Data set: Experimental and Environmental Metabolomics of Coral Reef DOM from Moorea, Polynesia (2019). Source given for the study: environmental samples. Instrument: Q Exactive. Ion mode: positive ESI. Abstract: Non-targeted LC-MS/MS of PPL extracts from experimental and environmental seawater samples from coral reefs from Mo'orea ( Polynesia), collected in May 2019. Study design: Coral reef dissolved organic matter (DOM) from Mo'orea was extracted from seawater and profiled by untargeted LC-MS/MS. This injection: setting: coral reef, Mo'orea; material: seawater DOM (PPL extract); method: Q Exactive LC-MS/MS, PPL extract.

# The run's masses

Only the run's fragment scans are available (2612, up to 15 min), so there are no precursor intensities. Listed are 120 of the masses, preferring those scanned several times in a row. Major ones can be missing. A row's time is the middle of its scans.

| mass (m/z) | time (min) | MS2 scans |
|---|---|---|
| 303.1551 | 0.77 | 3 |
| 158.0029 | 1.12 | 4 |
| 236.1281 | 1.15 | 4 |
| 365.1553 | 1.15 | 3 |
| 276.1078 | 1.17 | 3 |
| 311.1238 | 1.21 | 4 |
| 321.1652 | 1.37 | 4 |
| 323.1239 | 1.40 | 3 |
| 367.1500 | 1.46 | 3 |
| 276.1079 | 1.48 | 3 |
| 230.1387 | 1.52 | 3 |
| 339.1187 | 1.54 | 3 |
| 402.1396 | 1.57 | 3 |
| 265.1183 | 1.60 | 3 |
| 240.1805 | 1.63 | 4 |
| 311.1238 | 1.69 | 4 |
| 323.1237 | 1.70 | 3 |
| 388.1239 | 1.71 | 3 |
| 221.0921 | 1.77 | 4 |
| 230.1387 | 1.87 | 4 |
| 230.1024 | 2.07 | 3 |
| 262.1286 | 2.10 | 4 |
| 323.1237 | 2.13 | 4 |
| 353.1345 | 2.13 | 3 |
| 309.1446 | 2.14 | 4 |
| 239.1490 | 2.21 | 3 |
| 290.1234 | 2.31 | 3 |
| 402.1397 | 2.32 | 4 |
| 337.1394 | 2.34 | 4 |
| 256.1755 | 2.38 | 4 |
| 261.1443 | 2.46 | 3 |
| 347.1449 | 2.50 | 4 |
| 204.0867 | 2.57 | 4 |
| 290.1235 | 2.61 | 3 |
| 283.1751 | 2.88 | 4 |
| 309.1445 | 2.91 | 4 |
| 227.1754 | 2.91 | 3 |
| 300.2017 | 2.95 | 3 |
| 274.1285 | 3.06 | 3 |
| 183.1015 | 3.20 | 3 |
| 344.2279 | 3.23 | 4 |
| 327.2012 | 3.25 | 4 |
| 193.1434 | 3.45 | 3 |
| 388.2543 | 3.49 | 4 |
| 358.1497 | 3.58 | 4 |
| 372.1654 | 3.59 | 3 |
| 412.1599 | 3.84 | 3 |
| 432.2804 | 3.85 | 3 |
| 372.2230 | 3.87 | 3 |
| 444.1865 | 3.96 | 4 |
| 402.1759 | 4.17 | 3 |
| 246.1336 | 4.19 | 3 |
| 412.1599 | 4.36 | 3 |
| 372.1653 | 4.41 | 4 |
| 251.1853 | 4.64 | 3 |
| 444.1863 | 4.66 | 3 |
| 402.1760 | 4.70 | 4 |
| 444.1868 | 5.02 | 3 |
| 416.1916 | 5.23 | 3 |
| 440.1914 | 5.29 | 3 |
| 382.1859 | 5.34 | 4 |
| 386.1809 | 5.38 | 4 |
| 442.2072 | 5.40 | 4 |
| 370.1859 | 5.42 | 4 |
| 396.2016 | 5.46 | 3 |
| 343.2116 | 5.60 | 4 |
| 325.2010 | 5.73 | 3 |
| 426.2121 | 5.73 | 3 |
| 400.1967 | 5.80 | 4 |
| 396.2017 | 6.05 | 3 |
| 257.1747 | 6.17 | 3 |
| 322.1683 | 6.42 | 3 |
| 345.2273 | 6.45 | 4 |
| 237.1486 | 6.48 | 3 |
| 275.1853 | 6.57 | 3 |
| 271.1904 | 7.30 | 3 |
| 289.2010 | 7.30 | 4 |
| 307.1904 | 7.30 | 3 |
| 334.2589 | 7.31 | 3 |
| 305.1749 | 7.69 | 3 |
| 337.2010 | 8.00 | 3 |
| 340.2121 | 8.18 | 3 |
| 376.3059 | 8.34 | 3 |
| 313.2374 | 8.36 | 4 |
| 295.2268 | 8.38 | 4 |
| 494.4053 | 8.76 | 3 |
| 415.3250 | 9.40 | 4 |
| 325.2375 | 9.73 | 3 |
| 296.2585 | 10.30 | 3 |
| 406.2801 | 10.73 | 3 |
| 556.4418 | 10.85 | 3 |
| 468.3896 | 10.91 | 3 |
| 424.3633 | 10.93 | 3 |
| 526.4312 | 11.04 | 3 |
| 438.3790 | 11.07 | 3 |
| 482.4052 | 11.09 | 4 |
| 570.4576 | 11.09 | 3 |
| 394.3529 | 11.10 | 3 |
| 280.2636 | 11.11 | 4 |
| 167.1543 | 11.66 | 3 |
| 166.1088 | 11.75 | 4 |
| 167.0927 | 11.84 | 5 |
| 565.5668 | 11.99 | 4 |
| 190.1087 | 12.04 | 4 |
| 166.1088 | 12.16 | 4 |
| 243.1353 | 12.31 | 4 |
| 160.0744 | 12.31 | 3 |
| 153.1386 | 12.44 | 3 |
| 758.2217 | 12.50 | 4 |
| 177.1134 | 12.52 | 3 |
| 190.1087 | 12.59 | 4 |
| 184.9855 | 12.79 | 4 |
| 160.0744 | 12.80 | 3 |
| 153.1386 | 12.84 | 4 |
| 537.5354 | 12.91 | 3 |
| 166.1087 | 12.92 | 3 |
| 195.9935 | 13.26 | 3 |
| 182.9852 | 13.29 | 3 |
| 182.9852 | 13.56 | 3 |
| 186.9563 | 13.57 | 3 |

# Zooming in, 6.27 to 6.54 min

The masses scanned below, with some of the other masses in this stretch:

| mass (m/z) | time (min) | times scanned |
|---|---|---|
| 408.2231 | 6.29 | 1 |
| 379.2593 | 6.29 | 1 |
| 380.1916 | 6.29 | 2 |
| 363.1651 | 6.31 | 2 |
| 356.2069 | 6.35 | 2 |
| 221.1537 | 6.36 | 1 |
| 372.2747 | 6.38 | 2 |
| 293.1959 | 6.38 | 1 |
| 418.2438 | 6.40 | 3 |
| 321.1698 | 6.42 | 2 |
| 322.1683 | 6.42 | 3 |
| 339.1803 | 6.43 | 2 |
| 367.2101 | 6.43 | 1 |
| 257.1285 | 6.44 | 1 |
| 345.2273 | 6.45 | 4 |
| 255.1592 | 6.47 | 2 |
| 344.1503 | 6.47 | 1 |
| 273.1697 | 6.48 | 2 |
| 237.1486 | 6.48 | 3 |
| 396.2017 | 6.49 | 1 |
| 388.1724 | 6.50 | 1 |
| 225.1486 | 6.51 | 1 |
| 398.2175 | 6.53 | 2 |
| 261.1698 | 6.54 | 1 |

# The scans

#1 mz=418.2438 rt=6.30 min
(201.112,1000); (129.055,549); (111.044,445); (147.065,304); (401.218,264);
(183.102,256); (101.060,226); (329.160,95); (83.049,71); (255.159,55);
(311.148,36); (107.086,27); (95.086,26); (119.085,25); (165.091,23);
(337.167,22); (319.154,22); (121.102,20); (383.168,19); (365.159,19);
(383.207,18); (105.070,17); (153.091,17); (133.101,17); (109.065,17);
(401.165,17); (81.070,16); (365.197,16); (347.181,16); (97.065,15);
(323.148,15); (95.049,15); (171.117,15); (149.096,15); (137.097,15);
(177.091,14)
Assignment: Ion formula C20H36NO8+; adduct and structure open.

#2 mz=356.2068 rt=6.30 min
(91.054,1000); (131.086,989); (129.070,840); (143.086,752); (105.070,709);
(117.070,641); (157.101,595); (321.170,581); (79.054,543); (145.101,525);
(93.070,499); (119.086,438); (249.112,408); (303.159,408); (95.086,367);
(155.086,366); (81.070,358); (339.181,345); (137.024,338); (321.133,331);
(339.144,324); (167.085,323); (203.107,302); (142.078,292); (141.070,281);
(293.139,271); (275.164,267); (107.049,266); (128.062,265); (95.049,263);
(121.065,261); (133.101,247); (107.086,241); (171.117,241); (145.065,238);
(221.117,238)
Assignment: C18H30NO6+; most likely C18H26O6 as [M+NH4]+. No structure assigned.

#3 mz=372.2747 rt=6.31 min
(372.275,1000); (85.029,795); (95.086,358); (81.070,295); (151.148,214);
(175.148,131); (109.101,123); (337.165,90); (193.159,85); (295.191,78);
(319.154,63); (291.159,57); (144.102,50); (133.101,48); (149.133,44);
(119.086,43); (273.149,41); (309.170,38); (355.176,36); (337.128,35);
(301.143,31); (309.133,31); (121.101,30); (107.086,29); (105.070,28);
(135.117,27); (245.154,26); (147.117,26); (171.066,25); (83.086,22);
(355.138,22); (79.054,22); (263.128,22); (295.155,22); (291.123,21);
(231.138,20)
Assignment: Assigned product ions: 95.086 C7H11+, 85.029 C4H5O2+. Level 3: CAR 13:1;O | C20H37NO5 | [M+H]+. Only the carbons, unsaturation and extra oxygens of the chain are known.

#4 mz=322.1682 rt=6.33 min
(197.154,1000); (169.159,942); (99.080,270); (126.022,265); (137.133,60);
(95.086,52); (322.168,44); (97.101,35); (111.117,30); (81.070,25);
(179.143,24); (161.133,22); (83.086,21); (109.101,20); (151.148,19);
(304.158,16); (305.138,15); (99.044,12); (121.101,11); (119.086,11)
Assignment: C14H28NO5S+; most likely C14H27NO5S as [M+H]+. No structure assigned. Class: Fatty Acyls.
Possible structures for C14H27NO5S [M+H]+ (probability): CCCCCC(=O)CCCCCC(=O)NCCS(=O)(=O)O (in silico), p=0.06 | CCCCCCCC(=O)CCCC(=O)NCCS(=O)(=O)O (in silico), p=0.06 | CCCCCCCCC(=O)CCC(=O)NCCS(=O)(=O)O (in silico), p=0.04 | none of these, p=0.84

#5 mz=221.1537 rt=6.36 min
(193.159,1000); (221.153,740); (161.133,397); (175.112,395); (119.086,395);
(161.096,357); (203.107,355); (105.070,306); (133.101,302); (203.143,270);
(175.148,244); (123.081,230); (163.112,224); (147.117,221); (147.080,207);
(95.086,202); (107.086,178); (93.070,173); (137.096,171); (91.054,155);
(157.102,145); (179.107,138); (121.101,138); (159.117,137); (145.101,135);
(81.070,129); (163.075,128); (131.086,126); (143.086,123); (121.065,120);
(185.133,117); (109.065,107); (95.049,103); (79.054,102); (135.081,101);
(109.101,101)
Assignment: Ion formula C14H21O2+; adduct and structure open.

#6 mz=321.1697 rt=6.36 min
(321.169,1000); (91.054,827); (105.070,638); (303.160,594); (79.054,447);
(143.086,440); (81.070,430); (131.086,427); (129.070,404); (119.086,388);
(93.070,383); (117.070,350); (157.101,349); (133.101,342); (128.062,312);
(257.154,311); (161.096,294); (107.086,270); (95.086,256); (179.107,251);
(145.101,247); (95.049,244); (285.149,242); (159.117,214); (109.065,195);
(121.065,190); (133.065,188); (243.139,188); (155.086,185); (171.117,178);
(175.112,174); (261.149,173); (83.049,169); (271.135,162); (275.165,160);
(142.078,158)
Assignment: Fragments: 303.160 C18H23O4+, 105.070 C8H9+, 91.054 C7H7+, 79.054 C6H7+. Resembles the [M+H-H2O]+ spectrum of 12,15-dihydroxy-7-methyl-8-oxabicyclo[11.3.0]hexadeca-2,10-dien-9-one (CC1CCCC=CC2CC(O)CC2C(O)C=CC(=O)O1, m/z 263.1642); the precursor differs by +C2H2O2. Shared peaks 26, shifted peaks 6. That gives C18H25O5+. The scaffold is a hypothesis.

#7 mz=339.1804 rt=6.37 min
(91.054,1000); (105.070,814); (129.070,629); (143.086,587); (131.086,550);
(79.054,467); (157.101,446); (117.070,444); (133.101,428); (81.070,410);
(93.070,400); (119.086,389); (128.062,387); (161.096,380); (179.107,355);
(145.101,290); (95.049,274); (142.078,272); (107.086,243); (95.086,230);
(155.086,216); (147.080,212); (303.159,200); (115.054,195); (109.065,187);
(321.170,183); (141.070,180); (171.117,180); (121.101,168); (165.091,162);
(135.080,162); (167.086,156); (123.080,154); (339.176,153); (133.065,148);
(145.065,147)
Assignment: Appears at about the same time as scan 2, and together they fit one molecule, C18H26O6, as [M+NH4]+ there and [M+H]+ here. The ion is then C18H27O6+.

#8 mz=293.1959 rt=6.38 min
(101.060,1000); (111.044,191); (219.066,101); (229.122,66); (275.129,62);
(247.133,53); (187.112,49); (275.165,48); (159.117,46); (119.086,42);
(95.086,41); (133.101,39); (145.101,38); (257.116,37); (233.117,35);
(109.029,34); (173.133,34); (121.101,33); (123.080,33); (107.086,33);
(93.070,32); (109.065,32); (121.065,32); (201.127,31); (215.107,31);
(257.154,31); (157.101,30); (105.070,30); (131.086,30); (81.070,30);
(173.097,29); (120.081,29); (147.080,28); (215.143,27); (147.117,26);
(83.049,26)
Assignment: Assigned product ions: 111.044 C6H7O2+, 101.060 C5H9O2+. C14H29O6+; most likely C14H28O6 as [M+H]+. No structure assigned.

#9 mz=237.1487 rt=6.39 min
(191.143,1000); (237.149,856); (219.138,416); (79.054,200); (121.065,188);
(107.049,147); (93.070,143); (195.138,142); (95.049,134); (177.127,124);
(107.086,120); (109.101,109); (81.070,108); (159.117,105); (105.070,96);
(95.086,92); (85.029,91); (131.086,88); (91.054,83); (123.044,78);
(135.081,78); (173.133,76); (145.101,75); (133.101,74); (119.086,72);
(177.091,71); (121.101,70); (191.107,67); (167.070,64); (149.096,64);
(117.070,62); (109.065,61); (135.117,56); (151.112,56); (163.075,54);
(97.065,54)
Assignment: Level 3: related to the [M+H-H2O]+ ion of 2-(6-hydroxy-6-methyloctyl)-2H-furan-5-one, CCC(C)(O)CCCCCC1C=CC(=O)O1, with +CO (+27.9949 Da). 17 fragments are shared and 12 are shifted. Ion formula C14H21O3+. Treat the relationship as a lead only.

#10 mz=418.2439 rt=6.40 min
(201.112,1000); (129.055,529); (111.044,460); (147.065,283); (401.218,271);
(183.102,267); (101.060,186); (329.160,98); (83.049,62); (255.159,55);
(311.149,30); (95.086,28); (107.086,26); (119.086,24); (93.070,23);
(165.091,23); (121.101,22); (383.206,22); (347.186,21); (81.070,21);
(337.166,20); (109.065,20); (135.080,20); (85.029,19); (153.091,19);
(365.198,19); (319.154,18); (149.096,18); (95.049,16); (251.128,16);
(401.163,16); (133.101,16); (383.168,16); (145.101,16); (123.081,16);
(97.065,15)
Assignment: Peaks explained: 201.112 C10H17O4+, 129.055 C6H9O3+. Ion formula C20H36NO8+; adduct and structure open.

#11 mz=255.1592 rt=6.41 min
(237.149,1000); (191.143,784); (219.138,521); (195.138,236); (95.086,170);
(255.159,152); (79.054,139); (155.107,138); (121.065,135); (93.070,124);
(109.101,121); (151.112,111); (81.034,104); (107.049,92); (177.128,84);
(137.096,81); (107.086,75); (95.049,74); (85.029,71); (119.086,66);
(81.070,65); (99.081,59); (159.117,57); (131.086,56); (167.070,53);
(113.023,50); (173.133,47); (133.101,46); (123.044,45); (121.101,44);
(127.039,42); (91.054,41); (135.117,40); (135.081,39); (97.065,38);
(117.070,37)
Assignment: Peaks explained: 237.149 C14H21O3+, 219.138 C14H19O2+, 191.143 C13H19O+. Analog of Loliolide (CC1(C)CC(O)CC2(C)OC(=O)C=C12); mass difference +58.0419, +C3H6O. 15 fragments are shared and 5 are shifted. That gives C14H22O4 ([M+H]+). The formula is firmer than the structure.

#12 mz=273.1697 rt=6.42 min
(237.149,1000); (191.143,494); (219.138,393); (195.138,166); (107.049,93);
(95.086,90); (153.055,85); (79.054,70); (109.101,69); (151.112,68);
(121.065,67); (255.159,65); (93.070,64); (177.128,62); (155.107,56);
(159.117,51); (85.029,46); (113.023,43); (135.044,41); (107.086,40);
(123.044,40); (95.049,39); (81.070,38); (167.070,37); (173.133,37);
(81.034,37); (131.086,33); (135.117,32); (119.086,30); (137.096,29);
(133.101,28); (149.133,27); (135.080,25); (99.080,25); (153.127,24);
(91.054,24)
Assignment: C14H25O5+; most likely C14H24O5 as [M+H]+. No structure assigned.

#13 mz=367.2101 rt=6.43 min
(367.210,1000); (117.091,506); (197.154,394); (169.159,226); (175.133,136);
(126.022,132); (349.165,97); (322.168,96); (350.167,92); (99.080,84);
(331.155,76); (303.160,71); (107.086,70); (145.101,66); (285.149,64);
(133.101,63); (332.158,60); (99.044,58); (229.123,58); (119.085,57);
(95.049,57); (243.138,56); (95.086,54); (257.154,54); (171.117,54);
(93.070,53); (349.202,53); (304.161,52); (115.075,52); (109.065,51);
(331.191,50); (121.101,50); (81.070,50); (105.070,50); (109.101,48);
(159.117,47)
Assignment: Ion formula C20H31O6+; adduct and structure open. A better scan would help confirm this.

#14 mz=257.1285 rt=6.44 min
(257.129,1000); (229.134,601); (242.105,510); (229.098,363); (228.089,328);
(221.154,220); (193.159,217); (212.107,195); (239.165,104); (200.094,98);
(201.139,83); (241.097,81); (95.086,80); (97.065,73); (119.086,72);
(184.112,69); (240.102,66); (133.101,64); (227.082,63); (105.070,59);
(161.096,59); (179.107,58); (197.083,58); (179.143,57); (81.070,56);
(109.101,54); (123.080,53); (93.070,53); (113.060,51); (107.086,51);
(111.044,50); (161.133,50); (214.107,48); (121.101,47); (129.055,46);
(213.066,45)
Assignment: Ion formula C15H17N2O2+; adduct and structure open.

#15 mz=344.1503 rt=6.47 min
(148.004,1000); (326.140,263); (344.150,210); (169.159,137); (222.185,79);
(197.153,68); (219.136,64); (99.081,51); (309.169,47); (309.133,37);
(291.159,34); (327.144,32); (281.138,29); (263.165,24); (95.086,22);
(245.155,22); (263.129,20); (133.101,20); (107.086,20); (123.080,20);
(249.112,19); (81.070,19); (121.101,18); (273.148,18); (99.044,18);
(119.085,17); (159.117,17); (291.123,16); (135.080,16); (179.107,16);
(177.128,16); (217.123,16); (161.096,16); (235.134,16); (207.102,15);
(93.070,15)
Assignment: Appears at about the same time as scan 4, and together they fit one molecule, C14H27NO5S, as [M+H]+ there and [M+Na]+ here. So this ion is probably C14H27NNaO5S+.

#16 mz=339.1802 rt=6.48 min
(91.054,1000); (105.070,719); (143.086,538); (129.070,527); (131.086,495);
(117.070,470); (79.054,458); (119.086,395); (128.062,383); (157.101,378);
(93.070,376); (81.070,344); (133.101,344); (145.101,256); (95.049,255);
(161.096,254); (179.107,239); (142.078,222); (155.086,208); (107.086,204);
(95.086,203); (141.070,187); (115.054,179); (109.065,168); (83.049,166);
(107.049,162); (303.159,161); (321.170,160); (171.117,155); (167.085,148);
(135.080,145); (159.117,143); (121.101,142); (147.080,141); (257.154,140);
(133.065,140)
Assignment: Appears at about the same time as scan 2, and the two masses fit one molecule, C18H26O6, as [M+NH4]+ there and [M+H]+ here. The ion is then C18H27O6+.

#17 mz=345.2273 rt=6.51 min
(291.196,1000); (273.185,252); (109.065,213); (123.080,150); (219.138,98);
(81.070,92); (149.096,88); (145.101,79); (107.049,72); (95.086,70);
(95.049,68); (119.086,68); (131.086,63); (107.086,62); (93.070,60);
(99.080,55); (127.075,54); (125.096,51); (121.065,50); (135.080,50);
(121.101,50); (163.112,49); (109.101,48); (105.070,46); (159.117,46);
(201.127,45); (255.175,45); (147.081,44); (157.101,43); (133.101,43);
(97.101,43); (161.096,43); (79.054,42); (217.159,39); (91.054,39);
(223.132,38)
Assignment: [M+H]+ of C18H32O6; a weak lead is delta14-9-PhytoF, CCC(O)C=CC(O)C1CC(O)C(CCCCCCCC(=O)O)O1 or something close to it.
Possible structures for C18H32O6 [M+H]+ (probability): delta14-9-PhytoF, CCC(O)C=CC(O)C1CC(O)C(CCCCCCCC(=O)O)O1, p=0.08 | FA 18:2+4O, CCC(O)C1CC(O)C(C=CC(O)CCCCCCCC(=O)O)O1, p=0.05 | delta14-10-PhytoF, CCC(O)C=CC1OC(C(O)CCCCCCCC(=O)O)CC1O, p=0.04 | none of these, p=0.83

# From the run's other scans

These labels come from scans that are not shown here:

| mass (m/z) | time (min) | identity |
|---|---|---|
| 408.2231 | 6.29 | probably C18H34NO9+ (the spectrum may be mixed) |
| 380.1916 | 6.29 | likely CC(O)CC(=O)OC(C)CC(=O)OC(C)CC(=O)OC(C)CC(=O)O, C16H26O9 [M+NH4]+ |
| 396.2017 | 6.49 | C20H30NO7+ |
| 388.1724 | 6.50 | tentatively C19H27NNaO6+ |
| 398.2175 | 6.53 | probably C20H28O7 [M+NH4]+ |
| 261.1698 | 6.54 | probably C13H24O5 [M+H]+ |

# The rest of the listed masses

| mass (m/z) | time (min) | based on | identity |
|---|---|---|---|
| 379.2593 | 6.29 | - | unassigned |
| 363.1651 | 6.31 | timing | probably [M+H]+ of the molecule that gives 380.1916 (C16H26O9) |
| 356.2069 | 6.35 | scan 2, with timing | probably [M+NH4]+ of the molecule that gives 339.1803 (C18H26O6) |
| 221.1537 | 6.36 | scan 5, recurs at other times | C14H21O2+ (perhaps background, or a peak's tail) |
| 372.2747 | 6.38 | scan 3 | CAR 13:1;O, C20H37NO5 [M+H]+ |
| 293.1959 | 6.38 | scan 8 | probably C14H28O6 [M+H]+ |
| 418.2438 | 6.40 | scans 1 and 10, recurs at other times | C20H36NO8+ (perhaps background, or a peak's tail) |
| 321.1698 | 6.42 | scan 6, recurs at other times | C18H25O5+ (perhaps background, or a peak's tail) |
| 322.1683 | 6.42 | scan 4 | probably C14H27NO5S [M+H]+ |
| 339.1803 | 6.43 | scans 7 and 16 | probably C18H26O6 [M+H]+ |
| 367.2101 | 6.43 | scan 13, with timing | probably C20H31O6+, though it may just be [M+Na]+ of the molecule that gives 345.2273 (tentatively delta14-9-PhytoF or an isomer) |
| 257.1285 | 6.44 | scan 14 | C15H17N2O2+ |
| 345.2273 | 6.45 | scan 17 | tentatively delta14-9-PhytoF or an isomer, C18H32O6 [M+H]+ |
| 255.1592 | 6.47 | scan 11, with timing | probably [M+H-H2O]+ of the molecule that gives 273.1697 (C14H24O5) |
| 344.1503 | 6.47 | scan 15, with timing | probably [M+Na]+ of the molecule that gives 322.1683 (C14H27NO5S) |
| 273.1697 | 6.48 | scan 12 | probably C14H24O5 [M+H]+ |
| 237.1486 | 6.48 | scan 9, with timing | probably [M+H-2H2O]+ of the molecule that gives 273.1697 (C14H24O5) |
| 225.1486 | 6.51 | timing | probably [M+H-2H2O]+ of the molecule that gives 261.1698 (C13H24O5) |

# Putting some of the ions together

- At 6.29 min, 2 masses probably come from one molecule, likely CC(O)CC(=O)OC(C)CC(=O)OC(C)CC(=O)OC(C)CC(=O)O (C16H26O9): 380.1916 [M+NH4]+ and 363.1651 [M+H]+.
- At 6.42 min, 2 masses probably come from one molecule, C14H27NO5S: 322.1683 [M+H]+ and 344.1503 [M+Na]+.
- At 6.43 min, 2 masses probably come from one molecule, C18H26O6: 339.1803 [M+H]+ and 356.2069 [M+NH4]+.
- At 6.48 min, 3 masses probably come from one molecule, C14H24O5: 273.1697 [M+H]+, 255.1592 [M+H-H2O]+ and 237.1486 [M+H-2H2O]+.
- At 6.54 min, 2 masses probably come from one molecule, C13H24O5: 261.1698 [M+H]+ and 225.1486 [M+H-2H2O]+.